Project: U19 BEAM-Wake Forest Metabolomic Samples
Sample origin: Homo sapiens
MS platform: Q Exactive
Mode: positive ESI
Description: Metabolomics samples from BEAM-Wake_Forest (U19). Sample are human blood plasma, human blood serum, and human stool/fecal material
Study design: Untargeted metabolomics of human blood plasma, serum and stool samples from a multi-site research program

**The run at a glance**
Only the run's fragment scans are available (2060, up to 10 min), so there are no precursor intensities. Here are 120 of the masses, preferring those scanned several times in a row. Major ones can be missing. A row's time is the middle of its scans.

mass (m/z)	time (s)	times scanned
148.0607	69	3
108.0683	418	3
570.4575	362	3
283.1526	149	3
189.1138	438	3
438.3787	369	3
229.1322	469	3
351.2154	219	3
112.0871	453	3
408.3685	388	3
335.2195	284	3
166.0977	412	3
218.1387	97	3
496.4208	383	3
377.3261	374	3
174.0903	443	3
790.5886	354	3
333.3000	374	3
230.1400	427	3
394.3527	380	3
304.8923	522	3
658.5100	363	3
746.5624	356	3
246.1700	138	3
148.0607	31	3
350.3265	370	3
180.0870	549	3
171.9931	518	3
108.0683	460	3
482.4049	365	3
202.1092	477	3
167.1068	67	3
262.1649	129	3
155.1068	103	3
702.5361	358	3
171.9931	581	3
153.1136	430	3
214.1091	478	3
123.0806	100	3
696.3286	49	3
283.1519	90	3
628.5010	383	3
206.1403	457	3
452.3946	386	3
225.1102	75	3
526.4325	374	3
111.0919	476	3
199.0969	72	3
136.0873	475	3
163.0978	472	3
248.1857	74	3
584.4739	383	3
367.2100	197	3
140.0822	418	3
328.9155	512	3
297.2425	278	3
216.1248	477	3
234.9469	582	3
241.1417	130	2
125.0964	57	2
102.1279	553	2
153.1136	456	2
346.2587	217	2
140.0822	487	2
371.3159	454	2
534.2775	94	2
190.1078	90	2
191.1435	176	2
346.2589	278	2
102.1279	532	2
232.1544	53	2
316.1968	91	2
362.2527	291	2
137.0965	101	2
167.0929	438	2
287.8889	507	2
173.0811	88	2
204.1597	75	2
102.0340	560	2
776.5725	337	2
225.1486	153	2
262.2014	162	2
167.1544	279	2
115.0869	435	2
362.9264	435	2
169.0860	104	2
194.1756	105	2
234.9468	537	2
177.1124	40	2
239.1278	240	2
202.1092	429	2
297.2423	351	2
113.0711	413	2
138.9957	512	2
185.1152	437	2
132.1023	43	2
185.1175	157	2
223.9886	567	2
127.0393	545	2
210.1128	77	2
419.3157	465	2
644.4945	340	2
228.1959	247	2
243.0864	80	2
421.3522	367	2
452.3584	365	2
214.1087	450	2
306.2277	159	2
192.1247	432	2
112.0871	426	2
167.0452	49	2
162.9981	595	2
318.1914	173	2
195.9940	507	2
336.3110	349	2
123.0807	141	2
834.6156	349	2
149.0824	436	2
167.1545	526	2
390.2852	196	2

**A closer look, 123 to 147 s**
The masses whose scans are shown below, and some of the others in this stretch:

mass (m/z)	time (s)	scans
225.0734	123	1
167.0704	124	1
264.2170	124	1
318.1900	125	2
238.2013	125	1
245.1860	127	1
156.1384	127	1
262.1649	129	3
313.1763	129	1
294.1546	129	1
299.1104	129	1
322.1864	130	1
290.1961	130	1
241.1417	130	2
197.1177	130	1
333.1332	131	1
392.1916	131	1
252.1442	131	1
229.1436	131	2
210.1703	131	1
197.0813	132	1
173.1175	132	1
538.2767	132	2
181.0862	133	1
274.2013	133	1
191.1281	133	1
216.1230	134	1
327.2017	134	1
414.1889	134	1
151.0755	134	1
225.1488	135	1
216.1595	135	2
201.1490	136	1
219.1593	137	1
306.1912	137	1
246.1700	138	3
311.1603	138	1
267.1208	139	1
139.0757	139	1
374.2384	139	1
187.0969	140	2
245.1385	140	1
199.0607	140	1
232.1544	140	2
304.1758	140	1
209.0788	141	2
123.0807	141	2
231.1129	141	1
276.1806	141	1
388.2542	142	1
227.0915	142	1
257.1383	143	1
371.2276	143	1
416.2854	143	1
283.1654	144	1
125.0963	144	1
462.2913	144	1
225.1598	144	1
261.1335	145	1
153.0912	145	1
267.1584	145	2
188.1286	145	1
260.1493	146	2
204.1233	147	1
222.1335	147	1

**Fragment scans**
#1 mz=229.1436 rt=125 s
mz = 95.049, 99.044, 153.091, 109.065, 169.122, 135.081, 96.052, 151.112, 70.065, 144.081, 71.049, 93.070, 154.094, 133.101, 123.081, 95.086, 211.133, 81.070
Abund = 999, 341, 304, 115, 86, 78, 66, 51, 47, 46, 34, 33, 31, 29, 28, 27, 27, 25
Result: Likely formula C12H20O4 ([M+H]+, ion C12H21O4+). Estimated probability 0.96.
Peaks:
- 95.049: C6H7O+
- 99.044: C5H7O2+
- 109.065: C7H9O+
- 135.081: C9H11O+
- 151.112: C10H15O+ (loss of C2H6O3)
- 153.091: C9H13O2+ (loss of C3H8O2)
- 169.122: C10H17O2+ (loss of C2H4O2)

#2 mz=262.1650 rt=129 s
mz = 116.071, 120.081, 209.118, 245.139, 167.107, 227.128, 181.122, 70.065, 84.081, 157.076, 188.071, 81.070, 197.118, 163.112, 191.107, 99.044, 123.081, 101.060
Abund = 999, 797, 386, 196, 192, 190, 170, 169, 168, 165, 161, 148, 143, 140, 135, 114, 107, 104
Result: Composition C12H24NO5+; not identified further. Estimated probability 1.00.
Peaks:
- 81.070: C6H9+
- 99.044: C5H7O2+
- 101.060: C5H9O2+
- 123.081: C8H11O+
- 163.112: C11H15O+
- 167.107: C10H15O2+
- 181.122: C11H17O2+
- 191.107: C12H15O2+
- 197.118: C11H17O3+
- 209.118: C12H17O3+ (loss of 2 H2O + NH3)
- 227.128: C12H19O4+ (loss of H2O + NH3)
- 245.139: C12H21O5+ (loss of NH3)

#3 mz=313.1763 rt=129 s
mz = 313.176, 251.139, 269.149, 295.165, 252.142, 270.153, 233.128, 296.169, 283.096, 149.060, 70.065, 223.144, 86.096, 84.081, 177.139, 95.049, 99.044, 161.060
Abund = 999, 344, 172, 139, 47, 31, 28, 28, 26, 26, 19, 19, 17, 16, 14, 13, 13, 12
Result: Best ion formula, uncertain: C15H25N2O5+. This ion alone may not settle the call. Estimated probability 0.68.
Peaks:
- 70.065: C4H8N+
- 84.081: C5H10N+
- 86.096: C5H12N+
- 149.060: C9H9O2+
- 223.144: C12H19N2O2+ (loss of C3H6O3)
- 233.128: C13H17N2O2+
- 251.139: C13H19N2O3+ (loss of C2H6O2)
- 269.149: C13H21N2O4+ (loss of C2H4O)
- 295.165: C15H23N2O4+ (loss of H2O)
- 313.176: precursor

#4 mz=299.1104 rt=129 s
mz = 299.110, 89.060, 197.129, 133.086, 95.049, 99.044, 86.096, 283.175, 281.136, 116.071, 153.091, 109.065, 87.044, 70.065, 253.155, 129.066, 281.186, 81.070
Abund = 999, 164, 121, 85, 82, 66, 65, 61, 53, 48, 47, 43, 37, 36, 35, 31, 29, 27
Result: Low-mass fragments fit 133.086 C6H13O3+, 129.066 C5H9N2O2+, 116.071 C5H10NO2+, 109.065 C7H9O+, 99.044 C5H7O2+, 95.049 C6H7O+, 89.060 C4H9O2+, 87.044 C4H7O2+, 86.096 C5H12N+, 81.070 C6H9+, 70.065 C4H8N+. Often a marker: 133.086 (polyethylene glycol unit), 89.060 (polyethylene glycol unit), 86.096 (leucine or isoleucine immonium); isomers are possible.

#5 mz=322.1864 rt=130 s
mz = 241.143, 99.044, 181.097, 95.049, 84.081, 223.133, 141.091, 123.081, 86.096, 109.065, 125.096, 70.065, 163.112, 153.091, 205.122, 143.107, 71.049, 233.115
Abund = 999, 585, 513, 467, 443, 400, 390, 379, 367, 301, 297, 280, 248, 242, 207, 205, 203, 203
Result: Best ion formula, uncertain: C14H28NO7+. This spectrum alone may not be enough to confirm it. Estimated probability 0.67.
Peaks:
- 71.049: C4H7O+
- 95.049: C6H7O+
- 99.044: C5H7O2+
- 109.065: C7H9O+
- 123.081: C8H11O+
- 125.096: C8H13O+
- 141.091: C8H13O2+
- 143.107: C8H15O2+
- 153.091: C9H13O2+
- 163.112: C11H15O+
- 205.122: C13H17O2+
- 223.133: C13H19O3+
- 241.143: C13H21O4+

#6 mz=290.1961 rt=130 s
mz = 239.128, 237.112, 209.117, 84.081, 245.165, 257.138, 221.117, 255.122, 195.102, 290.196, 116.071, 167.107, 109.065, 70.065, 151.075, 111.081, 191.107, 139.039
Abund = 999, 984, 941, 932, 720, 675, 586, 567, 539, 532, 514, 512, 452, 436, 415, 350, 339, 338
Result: Best ion formula, uncertain: C14H28NO5+. A better scan would help confirm this. Estimated probability 0.81.
Peaks:
- 70.065: C4H8N+
- 84.081: C5H10N+
- 109.065: C7H9O+
- 111.081: C7H11O+
- 116.071: C5H10NO2+
- 139.039: C7H7O3+
- 151.075: C9H11O2+
- 191.107: C12H15O2+
- 195.102: C11H15O3+
- 209.117: C12H17O3+
- 290.196: precursor

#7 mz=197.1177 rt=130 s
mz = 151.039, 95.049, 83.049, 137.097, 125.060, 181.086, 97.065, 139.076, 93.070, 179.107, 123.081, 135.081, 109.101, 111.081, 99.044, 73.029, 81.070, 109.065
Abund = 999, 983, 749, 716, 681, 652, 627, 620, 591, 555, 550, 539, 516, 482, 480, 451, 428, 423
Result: Composition C11H17O3+; not identified further. Estimated probability 0.93.
Peaks:
- 73.029: C3H5O2+
- 81.070: C6H9+
- 83.049: C5H7O+
- 93.070: C7H9+
- 95.049: C6H7O+
- 97.065: C6H9O+
- 99.044: C5H7O2+ (loss of C6H10O)
- 109.065: C7H9O+ (loss of C4H8O2)
- 109.101: C8H13+ (loss of C3H4O3)
- 111.081: C7H11O+ (loss of C4H6O2)
- 123.081: C8H11O+ (loss of C3H6O2)
- 125.060: C7H9O2+ (loss of C4H8O)
- 135.081: C9H11O+ (loss of C2H6O2)
- 137.097: C9H13O+ (loss of C2H4O2)
- 139.076: C8H11O2+ (loss of C3H6O)
- 179.107: C11H15O2+ (loss of H2O)
- 181.086: C10H13O3+ (loss of CH4)

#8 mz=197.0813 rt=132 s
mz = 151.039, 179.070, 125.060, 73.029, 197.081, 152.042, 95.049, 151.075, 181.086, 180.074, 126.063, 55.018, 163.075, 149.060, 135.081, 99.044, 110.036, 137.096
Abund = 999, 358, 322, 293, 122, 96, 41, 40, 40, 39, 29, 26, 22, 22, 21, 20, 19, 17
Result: [M+H]+ of C10H12O4; best candidate, uncertain: beta-Hydroxypropiovanillone, COc1cc(C(=O)CCO)ccc1O. Estimated probability 0.56. Class: Organooxygen compounds.
Ranked candidates for C10H12O4 [M+H]+:
- beta-Hydroxypropiovanillone, COc1cc(C(=O)CCO)ccc1O, p=0.56
- 3-hydroxy-1-(3-hydroxy-4-methoxyphenyl)propan-1-one, COc1ccc(C(=O)CCO)cc1O, p=0.03
- something else, p=0.41
Peaks:
- 73.029: C3H5O2+
- 95.049: C6H7O+
- 125.060: C7H9O2+ (loss of C3H4O2)
- 151.039: C8H7O3+ (loss of C2H6O)
- 151.075: C9H11O2+ (loss of CH2O2)
- 179.070: C10H11O3+ (loss of H2O)
- 197.081: precursor

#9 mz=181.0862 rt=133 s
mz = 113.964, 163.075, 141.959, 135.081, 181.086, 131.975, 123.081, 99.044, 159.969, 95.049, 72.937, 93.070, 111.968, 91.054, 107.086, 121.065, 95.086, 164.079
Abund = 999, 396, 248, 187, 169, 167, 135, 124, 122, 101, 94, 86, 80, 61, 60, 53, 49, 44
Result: Composition C10H13O3+; not identified further. Much of the strong signal is not assigned to this ion.

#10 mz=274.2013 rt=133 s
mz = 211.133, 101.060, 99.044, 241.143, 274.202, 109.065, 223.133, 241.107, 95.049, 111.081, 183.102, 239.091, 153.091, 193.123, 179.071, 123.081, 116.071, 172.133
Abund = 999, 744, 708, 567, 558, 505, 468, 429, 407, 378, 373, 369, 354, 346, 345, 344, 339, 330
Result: Best ion formula, uncertain: C14H28NO4+. A better scan would help confirm this. Estimated probability 0.79.
Peaks:
- 95.049: C6H7O+
- 99.044: C5H7O2+
- 101.060: C5H9O2+
- 109.065: C7H9O+
- 111.081: C7H11O+
- 116.071: C5H10NO2+
- 123.081: C8H11O+
- 172.133: C9H18NO2+
- 193.123: C12H17O2+
- 211.133: C12H19O3+
- 274.202: precursor

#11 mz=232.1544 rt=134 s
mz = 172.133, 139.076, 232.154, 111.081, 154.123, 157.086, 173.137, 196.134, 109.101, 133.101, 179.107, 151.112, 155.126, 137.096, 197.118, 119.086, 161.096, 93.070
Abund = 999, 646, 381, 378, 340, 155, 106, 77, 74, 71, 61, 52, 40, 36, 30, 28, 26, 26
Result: Composition C11H22NO4+; not identified further. Estimated probability 1.00.
Peaks:
- 109.101: C8H13+
- 111.081: C7H11O+
- 133.101: C10H13+
- 139.076: C8H11O2+
- 151.112: C10H15O+
- 154.123: C9H16NO+ (loss of C2H6O3)
- 157.086: C8H13O3+ (loss of C3H9NO)
- 172.133: C9H18NO2+ (loss of C2H4O2)
- 179.107: C11H15O2+ (loss of 2 H2O + NH3)
- 196.134: C11H18NO2+ (loss of 2 H2O)
- 232.154: precursor

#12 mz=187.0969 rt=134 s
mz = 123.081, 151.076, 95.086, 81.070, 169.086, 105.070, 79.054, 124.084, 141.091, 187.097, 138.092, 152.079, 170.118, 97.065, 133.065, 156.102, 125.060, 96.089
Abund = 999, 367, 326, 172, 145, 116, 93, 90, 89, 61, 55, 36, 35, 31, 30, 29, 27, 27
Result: Likely formula C9H14O4 ([M+H]+, ion C9H15O4+). Estimated probability 0.83.
Peaks:
- 79.054: C6H7+
- 81.070: C6H9+
- 95.086: C7H11+ (loss of C2H4O4)
- 105.070: C8H9+
- 123.081: C8H11O+ (loss of CH2O2 + H2O)
- 141.091: C8H13O2+ (loss of CH2O2)
- 151.076: C9H11O2+ (loss of 2 H2O)
- 169.086: C9H13O3+ (loss of H2O)
- 187.097: precursor

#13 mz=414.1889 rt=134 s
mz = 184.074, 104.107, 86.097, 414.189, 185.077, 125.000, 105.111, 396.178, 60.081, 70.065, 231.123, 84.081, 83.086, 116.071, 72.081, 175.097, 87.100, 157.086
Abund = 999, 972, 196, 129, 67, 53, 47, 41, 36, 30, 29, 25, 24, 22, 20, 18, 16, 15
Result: A weak lead: LPC 8:1;O2, C16H32NO9P, [M+H]+. Estimated probability 0.68.
Peaks:
- 86.097: C5H12N+
- 104.107: C5H14NO+
- 125.000: C2H6O4P+
- 184.074: C5H15NO4P+
- 396.178: C16H31NO8P+ (loss of H2O)
- 414.189: precursor

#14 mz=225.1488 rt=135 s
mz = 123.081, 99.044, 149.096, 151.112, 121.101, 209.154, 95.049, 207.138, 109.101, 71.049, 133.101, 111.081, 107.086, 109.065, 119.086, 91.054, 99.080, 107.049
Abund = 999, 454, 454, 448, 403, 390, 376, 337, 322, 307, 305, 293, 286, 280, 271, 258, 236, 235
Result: The ion is best explained as C13H21O3+.
Peaks:
- 71.049: C4H7O+
- 91.054: C7H7+
- 95.049: C6H7O+
- 99.044: C5H7O2+
- 99.080: C6H11O+
- 107.049: C7H7O+
- 107.086: C8H11+
- 109.065: C7H9O+
- 109.101: C8H13+
- 111.081: C7H11O+
- 119.086: C9H11+
- 121.101: C9H13+
- 123.081: C8H11O+
- 133.101: C10H13+ (loss of C3H8O3)
- 149.096: C10H13O+ (loss of C3H8O2)
- 151.112: C10H15O+ (loss of C3H6O2)
- 207.138: C13H19O2+ (loss of H2O)

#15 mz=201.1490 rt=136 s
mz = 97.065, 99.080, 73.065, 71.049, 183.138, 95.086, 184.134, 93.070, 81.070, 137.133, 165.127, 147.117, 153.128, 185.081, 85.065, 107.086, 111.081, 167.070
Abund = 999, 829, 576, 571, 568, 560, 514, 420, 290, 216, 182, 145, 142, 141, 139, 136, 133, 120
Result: Likely formula C11H20O3 ([M+H]+, ion C11H21O3+). Estimated probability 0.85.
Peaks:
- 71.049: C4H7O+
- 73.065: C4H9O+
- 81.070: C6H9+
- 85.065: C5H9O+
- 93.070: C7H9+
- 95.086: C7H11+
- 97.065: C6H9O+
- 99.080: C6H11O+
- 107.086: C8H11+
- 111.081: C7H11O+ (loss of C4H10O2)
- 137.133: C10H17+ (loss of CH2O2 + H2O)
- 147.117: C11H15+ (loss of 3 H2O)
- 153.128: C10H17O+ (loss of CH4O2)
- 165.127: C11H17O+ (loss of 2 H2O)
- 183.138: C11H19O2+ (loss of H2O)

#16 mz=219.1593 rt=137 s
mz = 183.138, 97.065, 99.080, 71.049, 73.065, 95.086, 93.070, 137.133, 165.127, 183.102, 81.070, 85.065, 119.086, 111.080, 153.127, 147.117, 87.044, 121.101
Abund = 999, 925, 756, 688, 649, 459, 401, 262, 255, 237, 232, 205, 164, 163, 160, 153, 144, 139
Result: Likely formula C11H22O4 ([M+H]+, ion C11H23O4+). Estimated probability 0.93.
Peaks:
- 71.049: C4H7O+
- 73.065: C4H9O+
- 81.070: C6H9+
- 85.065: C5H9O+
- 87.044: C4H7O2+
- 93.070: C7H9+
- 95.086: C7H11+
- 97.065: C6H9O+
- 99.080: C6H11O+
- 111.080: C7H11O+
- 119.086: C9H11+
- 121.101: C9H13+
- 137.133: C10H17+
- 147.117: C11H15+
- 153.127: C10H17O+
- 165.127: C11H17O+ (loss of 3 H2O)
- 183.138: C11H19O2+ (loss of 2 H2O)

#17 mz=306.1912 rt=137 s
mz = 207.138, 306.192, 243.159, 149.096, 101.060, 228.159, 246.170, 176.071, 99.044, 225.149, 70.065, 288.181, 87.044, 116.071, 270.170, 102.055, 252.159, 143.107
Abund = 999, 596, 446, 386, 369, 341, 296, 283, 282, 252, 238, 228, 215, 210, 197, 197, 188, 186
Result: Best ion formula, uncertain: C14H28NO6+. Estimated probability 0.61.
Peaks:
- 87.044: C4H7O2+
- 99.044: C5H7O2+
- 101.060: C5H9O2+
- 143.107: C8H15O2+
- 149.096: C10H13O+
- 207.138: C13H19O2+
- 225.149: C13H21O3+
- 228.159: C12H22NO3+ (loss of C2H6O3)
- 243.159: C13H23O4+ (loss of CH5NO2)
- 246.170: C12H24NO4+ (loss of C2H4O2)
- 252.159: C14H22NO3+ (loss of 3 H2O)
- 270.170: C14H24NO4+ (loss of 2 H2O)
- 288.181: C14H26NO5+ (loss of H2O)
- 306.192: precursor

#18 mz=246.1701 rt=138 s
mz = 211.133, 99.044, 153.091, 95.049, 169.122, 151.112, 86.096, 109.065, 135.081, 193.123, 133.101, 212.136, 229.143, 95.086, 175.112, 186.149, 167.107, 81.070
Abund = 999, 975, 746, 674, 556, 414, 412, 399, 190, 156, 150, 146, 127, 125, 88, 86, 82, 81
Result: Composition C12H24NO4+; not identified further. Estimated probability 1.00.
Peaks:
- 81.070: C6H9+
- 95.049: C6H7O+
- 95.086: C7H11+
- 99.044: C5H7O2+
- 109.065: C7H9O+
- 133.101: C10H13+
- 135.081: C9H11O+
- 151.112: C10H15O+
- 153.091: C9H13O2+
- 167.107: C10H15O2+
- 169.122: C10H17O2+ (loss of C2H7NO2)
- 175.112: C12H15O+
- 186.149: C10H20NO2+ (loss of C2H4O2)
- 193.123: C12H17O2+ (loss of 2 H2O + NH3)
- 211.133: C12H19O3+ (loss of H2O + NH3)
- 229.143: C12H21O4+ (loss of NH3)

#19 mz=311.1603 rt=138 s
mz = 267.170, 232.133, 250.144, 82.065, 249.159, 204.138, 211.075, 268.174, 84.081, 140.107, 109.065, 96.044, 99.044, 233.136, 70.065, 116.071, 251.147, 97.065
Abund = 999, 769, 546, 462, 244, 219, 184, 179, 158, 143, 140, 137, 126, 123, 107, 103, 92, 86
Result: Likely formula C15H22N2O5 ([M+H]+, ion C15H23N2O5+). A better scan would help confirm this. Estimated probability 0.72.
Peaks:
- 70.065: C4H8N+
- 82.065: C5H8N+
- 84.081: C5H10N+
- 96.044: C5H6NO+
- 97.065: C6H9O+
- 99.044: C5H7O2+
- 109.065: C7H9O+
- 116.071: C5H10NO2+
- 140.107: C8H14NO+
- 204.138: C13H18NO+
- 211.075: C14H11O2+
- 232.133: C14H18NO2+ (loss of CH5NO3)
- 249.159: C14H21N2O2+ (loss of CH2O3)
- 250.144: C14H20NO3+ (loss of CH3NO2)
- 267.170: C14H23N2O3+ (loss of CO2)

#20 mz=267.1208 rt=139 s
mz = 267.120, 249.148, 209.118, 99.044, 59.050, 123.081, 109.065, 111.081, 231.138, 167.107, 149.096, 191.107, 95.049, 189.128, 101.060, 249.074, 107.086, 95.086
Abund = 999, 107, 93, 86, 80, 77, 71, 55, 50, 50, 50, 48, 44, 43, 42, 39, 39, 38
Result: Low-mass fragments fit 123.081 C8H11O+, 111.081 C7H11O+, 109.065 C7H9O+, 107.086 C8H11+, 101.060 C5H9O2+, 99.044 C5H7O2+, 95.086 C7H11+, 95.049 C6H7O+, 59.050 C3H7O+.

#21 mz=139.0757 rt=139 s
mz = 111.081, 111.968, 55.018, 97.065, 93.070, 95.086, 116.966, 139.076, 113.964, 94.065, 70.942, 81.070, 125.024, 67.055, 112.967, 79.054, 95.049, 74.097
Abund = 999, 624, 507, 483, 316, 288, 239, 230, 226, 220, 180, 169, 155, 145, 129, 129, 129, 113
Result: Composition C8H11O2+; not identified further. Estimated probability 0.93.
Peaks:
- 55.018: C3H3O+ (loss of C5H8O)
- 67.055: C5H7+ (loss of C3H4O2)
- 79.054: C6H7+ (loss of C2H4O2)
- 81.070: C6H9+ (loss of C2H2O2)
- 93.070: C7H9+ (loss of CH2O2)
- 95.049: C6H7O+ (loss of C2H4O)
- 95.086: C7H11+ (loss of CO2)
- 97.065: C6H9O+ (loss of C2H2O)
- 111.081: C7H11O+ (loss of CO)
- 139.076: precursor

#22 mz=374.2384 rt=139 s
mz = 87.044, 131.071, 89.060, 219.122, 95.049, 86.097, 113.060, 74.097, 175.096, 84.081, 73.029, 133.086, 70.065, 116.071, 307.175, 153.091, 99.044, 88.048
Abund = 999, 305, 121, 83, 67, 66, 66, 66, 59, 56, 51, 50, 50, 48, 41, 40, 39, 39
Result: Best ion formula, uncertain: C15H36NO9+. Estimated probability 0.66.
Ranked candidates for C15H32O9 [M+NH4]+:
- COC(O)COCCOCCOCCOCCOCCOCCO, p=0.41
- something else, p=0.59
Peaks:
- 73.029: C3H5O2+
- 87.044: C4H7O2+
- 89.060: C4H9O2+
- 95.049: C6H7O+
- 113.060: C6H9O2+
- 131.071: C6H11O3+
- 133.086: C6H13O3+
- 175.096: C8H15O4+
- 307.175: C14H27O7+

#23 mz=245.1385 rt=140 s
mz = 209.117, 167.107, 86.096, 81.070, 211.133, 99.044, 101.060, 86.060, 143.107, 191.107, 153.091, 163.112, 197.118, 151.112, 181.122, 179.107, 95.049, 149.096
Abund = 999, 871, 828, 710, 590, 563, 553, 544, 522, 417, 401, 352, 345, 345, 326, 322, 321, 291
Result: Mass differences fit 2 H2O to 209.117, 3 H2O to 191.107, CH2O2 + H2O to 181.122. Low-mass fragments fit 151.112 C10H15O+, 143.107 C8H15O2+, 101.060 C5H9O2+, 99.044 C5H7O2+, 95.049 C6H7O+, 86.096 C5H12N+, 86.060 C4H8NO+, 81.070 C6H9+. Often a marker: 86.096 (leucine or isoleucine immonium); isomers are possible.

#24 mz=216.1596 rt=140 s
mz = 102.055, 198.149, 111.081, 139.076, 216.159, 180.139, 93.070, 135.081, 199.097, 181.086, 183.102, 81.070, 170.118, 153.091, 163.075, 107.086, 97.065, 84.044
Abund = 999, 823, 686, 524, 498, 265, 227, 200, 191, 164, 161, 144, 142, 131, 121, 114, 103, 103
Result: Likely formula C11H21NO3 ([M+H]+, ion C11H22NO3+). Estimated probability 0.74.
Peaks:
- 81.070: C6H9+
- 84.044: C4H6NO+
- 93.070: C7H9+
- 97.065: C6H9O+
- 102.055: C4H8NO2+
- 107.086: C8H11+
- 111.081: C7H11O+
- 135.081: C9H11O+
- 139.076: C8H11O2+
- 153.091: C9H13O2+
- 170.118: C9H16NO2+ (loss of C2H6O)
- 180.139: C11H18NO+ (loss of 2 H2O)
- 198.149: C11H20NO2+ (loss of H2O)
- 216.159: precursor

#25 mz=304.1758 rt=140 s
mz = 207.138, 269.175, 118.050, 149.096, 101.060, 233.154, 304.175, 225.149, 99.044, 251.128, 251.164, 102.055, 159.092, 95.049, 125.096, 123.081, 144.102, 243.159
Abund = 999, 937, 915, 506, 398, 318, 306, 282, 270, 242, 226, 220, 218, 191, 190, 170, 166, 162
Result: Best ion formula, uncertain: C14H26NO6+. Estimated probability 0.59.
Peaks:
- 95.049: C6H7O+
- 99.044: C5H7O2+
- 101.060: C5H9O2+
- 102.055: C4H8NO2+
- 118.050: C4H8NO3+
- 123.081: C8H11O+
- 125.096: C8H13O+
- 144.102: C7H14NO2+
- 149.096: C10H13O+
- 207.138: C13H19O2+
- 225.149: C13H21O3+ (loss of CH5NO3)
- 243.159: C13H23O4+ (loss of CH3NO2)
- 251.128: C14H19O4+ (loss of 2 H2O + NH3)
- 304.175: precursor

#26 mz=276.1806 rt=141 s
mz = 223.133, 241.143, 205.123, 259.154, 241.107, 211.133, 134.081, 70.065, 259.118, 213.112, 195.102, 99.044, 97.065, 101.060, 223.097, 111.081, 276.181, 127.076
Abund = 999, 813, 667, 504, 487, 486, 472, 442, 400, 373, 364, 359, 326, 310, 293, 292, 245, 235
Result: Composition C13H26NO5+; not identified further. Estimated probability 1.00.
Peaks:
- 97.065: C6H9O+
- 99.044: C5H7O2+
- 101.060: C5H9O2+
- 111.081: C7H11O+
- 127.076: C7H11O2+
- 195.102: C11H15O3+
- 205.123: C13H17O2+
- 211.133: C12H19O3+
- 213.112: C11H17O4+
- 223.133: C13H19O3+ (loss of 2 H2O + NH3)
- 241.143: C13H21O4+ (loss of H2O + NH3)
- 259.154: C13H23O5+ (loss of NH3)
- 276.181: precursor

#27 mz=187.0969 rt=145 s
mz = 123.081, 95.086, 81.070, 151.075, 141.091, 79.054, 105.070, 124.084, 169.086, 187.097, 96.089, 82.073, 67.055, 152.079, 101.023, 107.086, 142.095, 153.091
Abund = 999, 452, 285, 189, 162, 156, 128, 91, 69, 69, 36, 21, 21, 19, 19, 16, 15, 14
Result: Composition C9H15O4+; not identified further. Estimated probability 1.00.
Peaks:
- 79.054: C6H7+
- 81.070: C6H9+
- 95.086: C7H11+ (loss of C2H4O4)
- 105.070: C8H9+
- 123.081: C8H11O+ (loss of CH2O2 + H2O)
- 141.091: C8H13O2+ (loss of CH2O2)
- 151.075: C9H11O2+ (loss of 2 H2O)
- 169.086: C9H13O3+ (loss of H2O)
- 187.097: precursor

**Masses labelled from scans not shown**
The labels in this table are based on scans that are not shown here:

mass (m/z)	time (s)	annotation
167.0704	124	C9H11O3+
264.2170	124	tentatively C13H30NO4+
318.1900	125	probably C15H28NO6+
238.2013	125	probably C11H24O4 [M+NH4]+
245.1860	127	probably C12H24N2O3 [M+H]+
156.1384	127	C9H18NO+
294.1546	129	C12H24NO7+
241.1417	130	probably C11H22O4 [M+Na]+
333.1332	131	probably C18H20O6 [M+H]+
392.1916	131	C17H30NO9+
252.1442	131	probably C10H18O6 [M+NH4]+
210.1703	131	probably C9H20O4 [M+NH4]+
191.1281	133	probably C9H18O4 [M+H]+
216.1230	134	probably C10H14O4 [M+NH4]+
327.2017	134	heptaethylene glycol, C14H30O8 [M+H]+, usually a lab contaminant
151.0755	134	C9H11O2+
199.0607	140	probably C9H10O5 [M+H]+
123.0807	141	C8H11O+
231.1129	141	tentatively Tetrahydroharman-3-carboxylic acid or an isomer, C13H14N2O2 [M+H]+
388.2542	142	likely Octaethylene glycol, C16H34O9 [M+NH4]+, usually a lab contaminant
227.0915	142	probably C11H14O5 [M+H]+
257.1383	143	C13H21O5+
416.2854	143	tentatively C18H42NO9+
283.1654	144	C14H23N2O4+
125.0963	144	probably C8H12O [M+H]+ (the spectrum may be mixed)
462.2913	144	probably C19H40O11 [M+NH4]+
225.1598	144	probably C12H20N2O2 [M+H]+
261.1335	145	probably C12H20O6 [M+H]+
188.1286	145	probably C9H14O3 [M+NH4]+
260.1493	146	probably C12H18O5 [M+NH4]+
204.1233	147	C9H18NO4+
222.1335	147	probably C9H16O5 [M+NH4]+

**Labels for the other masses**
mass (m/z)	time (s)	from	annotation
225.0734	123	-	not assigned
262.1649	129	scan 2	C12H24NO5+
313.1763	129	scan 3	tentatively C15H25N2O5+
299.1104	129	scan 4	not assigned
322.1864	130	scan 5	tentatively C14H28NO7+
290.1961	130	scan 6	tentatively C14H28NO5+
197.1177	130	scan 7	C11H17O3+
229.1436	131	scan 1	probably C12H20O4 [M+H]+
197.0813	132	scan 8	tentatively beta-Hydroxypropiovanillone, C10H12O4 [M+H]+
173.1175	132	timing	probably [M+H-H2O]+ of the molecule that gives 191.1281 (C9H18O4)
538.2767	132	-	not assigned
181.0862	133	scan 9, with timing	probably [M+H-H2O]+ of the molecule that gives 216.1230 (C10H14O4)
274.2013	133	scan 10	tentatively C14H28NO4+
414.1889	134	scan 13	tentatively LPC 8:1;O2, C16H32NO9P [M+H]+
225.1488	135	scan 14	C13H21O3+
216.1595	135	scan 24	probably C11H21NO3 [M+H]+
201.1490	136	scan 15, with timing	probably [M+H-H2O]+ of the molecule that gives 219.1593 (C11H22O4)
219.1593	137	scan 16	probably C11H22O4 [M+H]+
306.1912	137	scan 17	tentatively C14H28NO6+
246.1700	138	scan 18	C12H24NO4+
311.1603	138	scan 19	probably C15H22N2O5 [M+H]+
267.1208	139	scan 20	not assigned
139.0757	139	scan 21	C8H11O2+
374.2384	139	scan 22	tentatively C15H36NO9+
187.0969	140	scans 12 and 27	probably C9H14O4 [M+H]+
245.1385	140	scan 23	not assigned
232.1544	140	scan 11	C11H22NO4+
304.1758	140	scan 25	tentatively C14H26NO6+
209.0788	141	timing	probably [M+Na]+ of the molecule that gives 187.0969 (C9H14O4)
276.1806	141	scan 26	C13H26NO5+
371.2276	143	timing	probably [M+H]+ of the molecule that gives 388.2542 (likely Octaethylene glycol), usually a lab contaminant
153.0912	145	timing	probably [M+H-H2O]+ of the molecule that gives 188.1286 (C9H14O3)
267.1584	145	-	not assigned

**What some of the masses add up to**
- At 133 s, 2 masses probably come from one molecule, C9H18O4: 191.1281 [M+H]+ and 173.1175 [M+H-H2O]+.
- At 134 s, 2 masses probably come from one molecule, C10H14O4: 216.1230 [M+NH4]+ and 181.0862 [M+H-H2O]+.
- At 137 s, 2 masses probably come from one molecule, C11H22O4: 219.1593 [M+H]+ and 201.1490 [M+H-H2O]+.
- At 140 s, 2 masses probably come from one molecule, C9H14O4: 187.0969 [M+H]+ and 209.0788 [M+Na]+.
- At 142 s, 2 masses probably come from one molecule, likely Octaethylene glycol (C16H34O9), usually a lab contaminant: 388.2542 [M+NH4]+ and 371.2276 [M+H]+.
- At 145 s, 2 masses probably come from one molecule, C9H14O3: 188.1286 [M+NH4]+ and 153.0912 [M+H-H2O]+.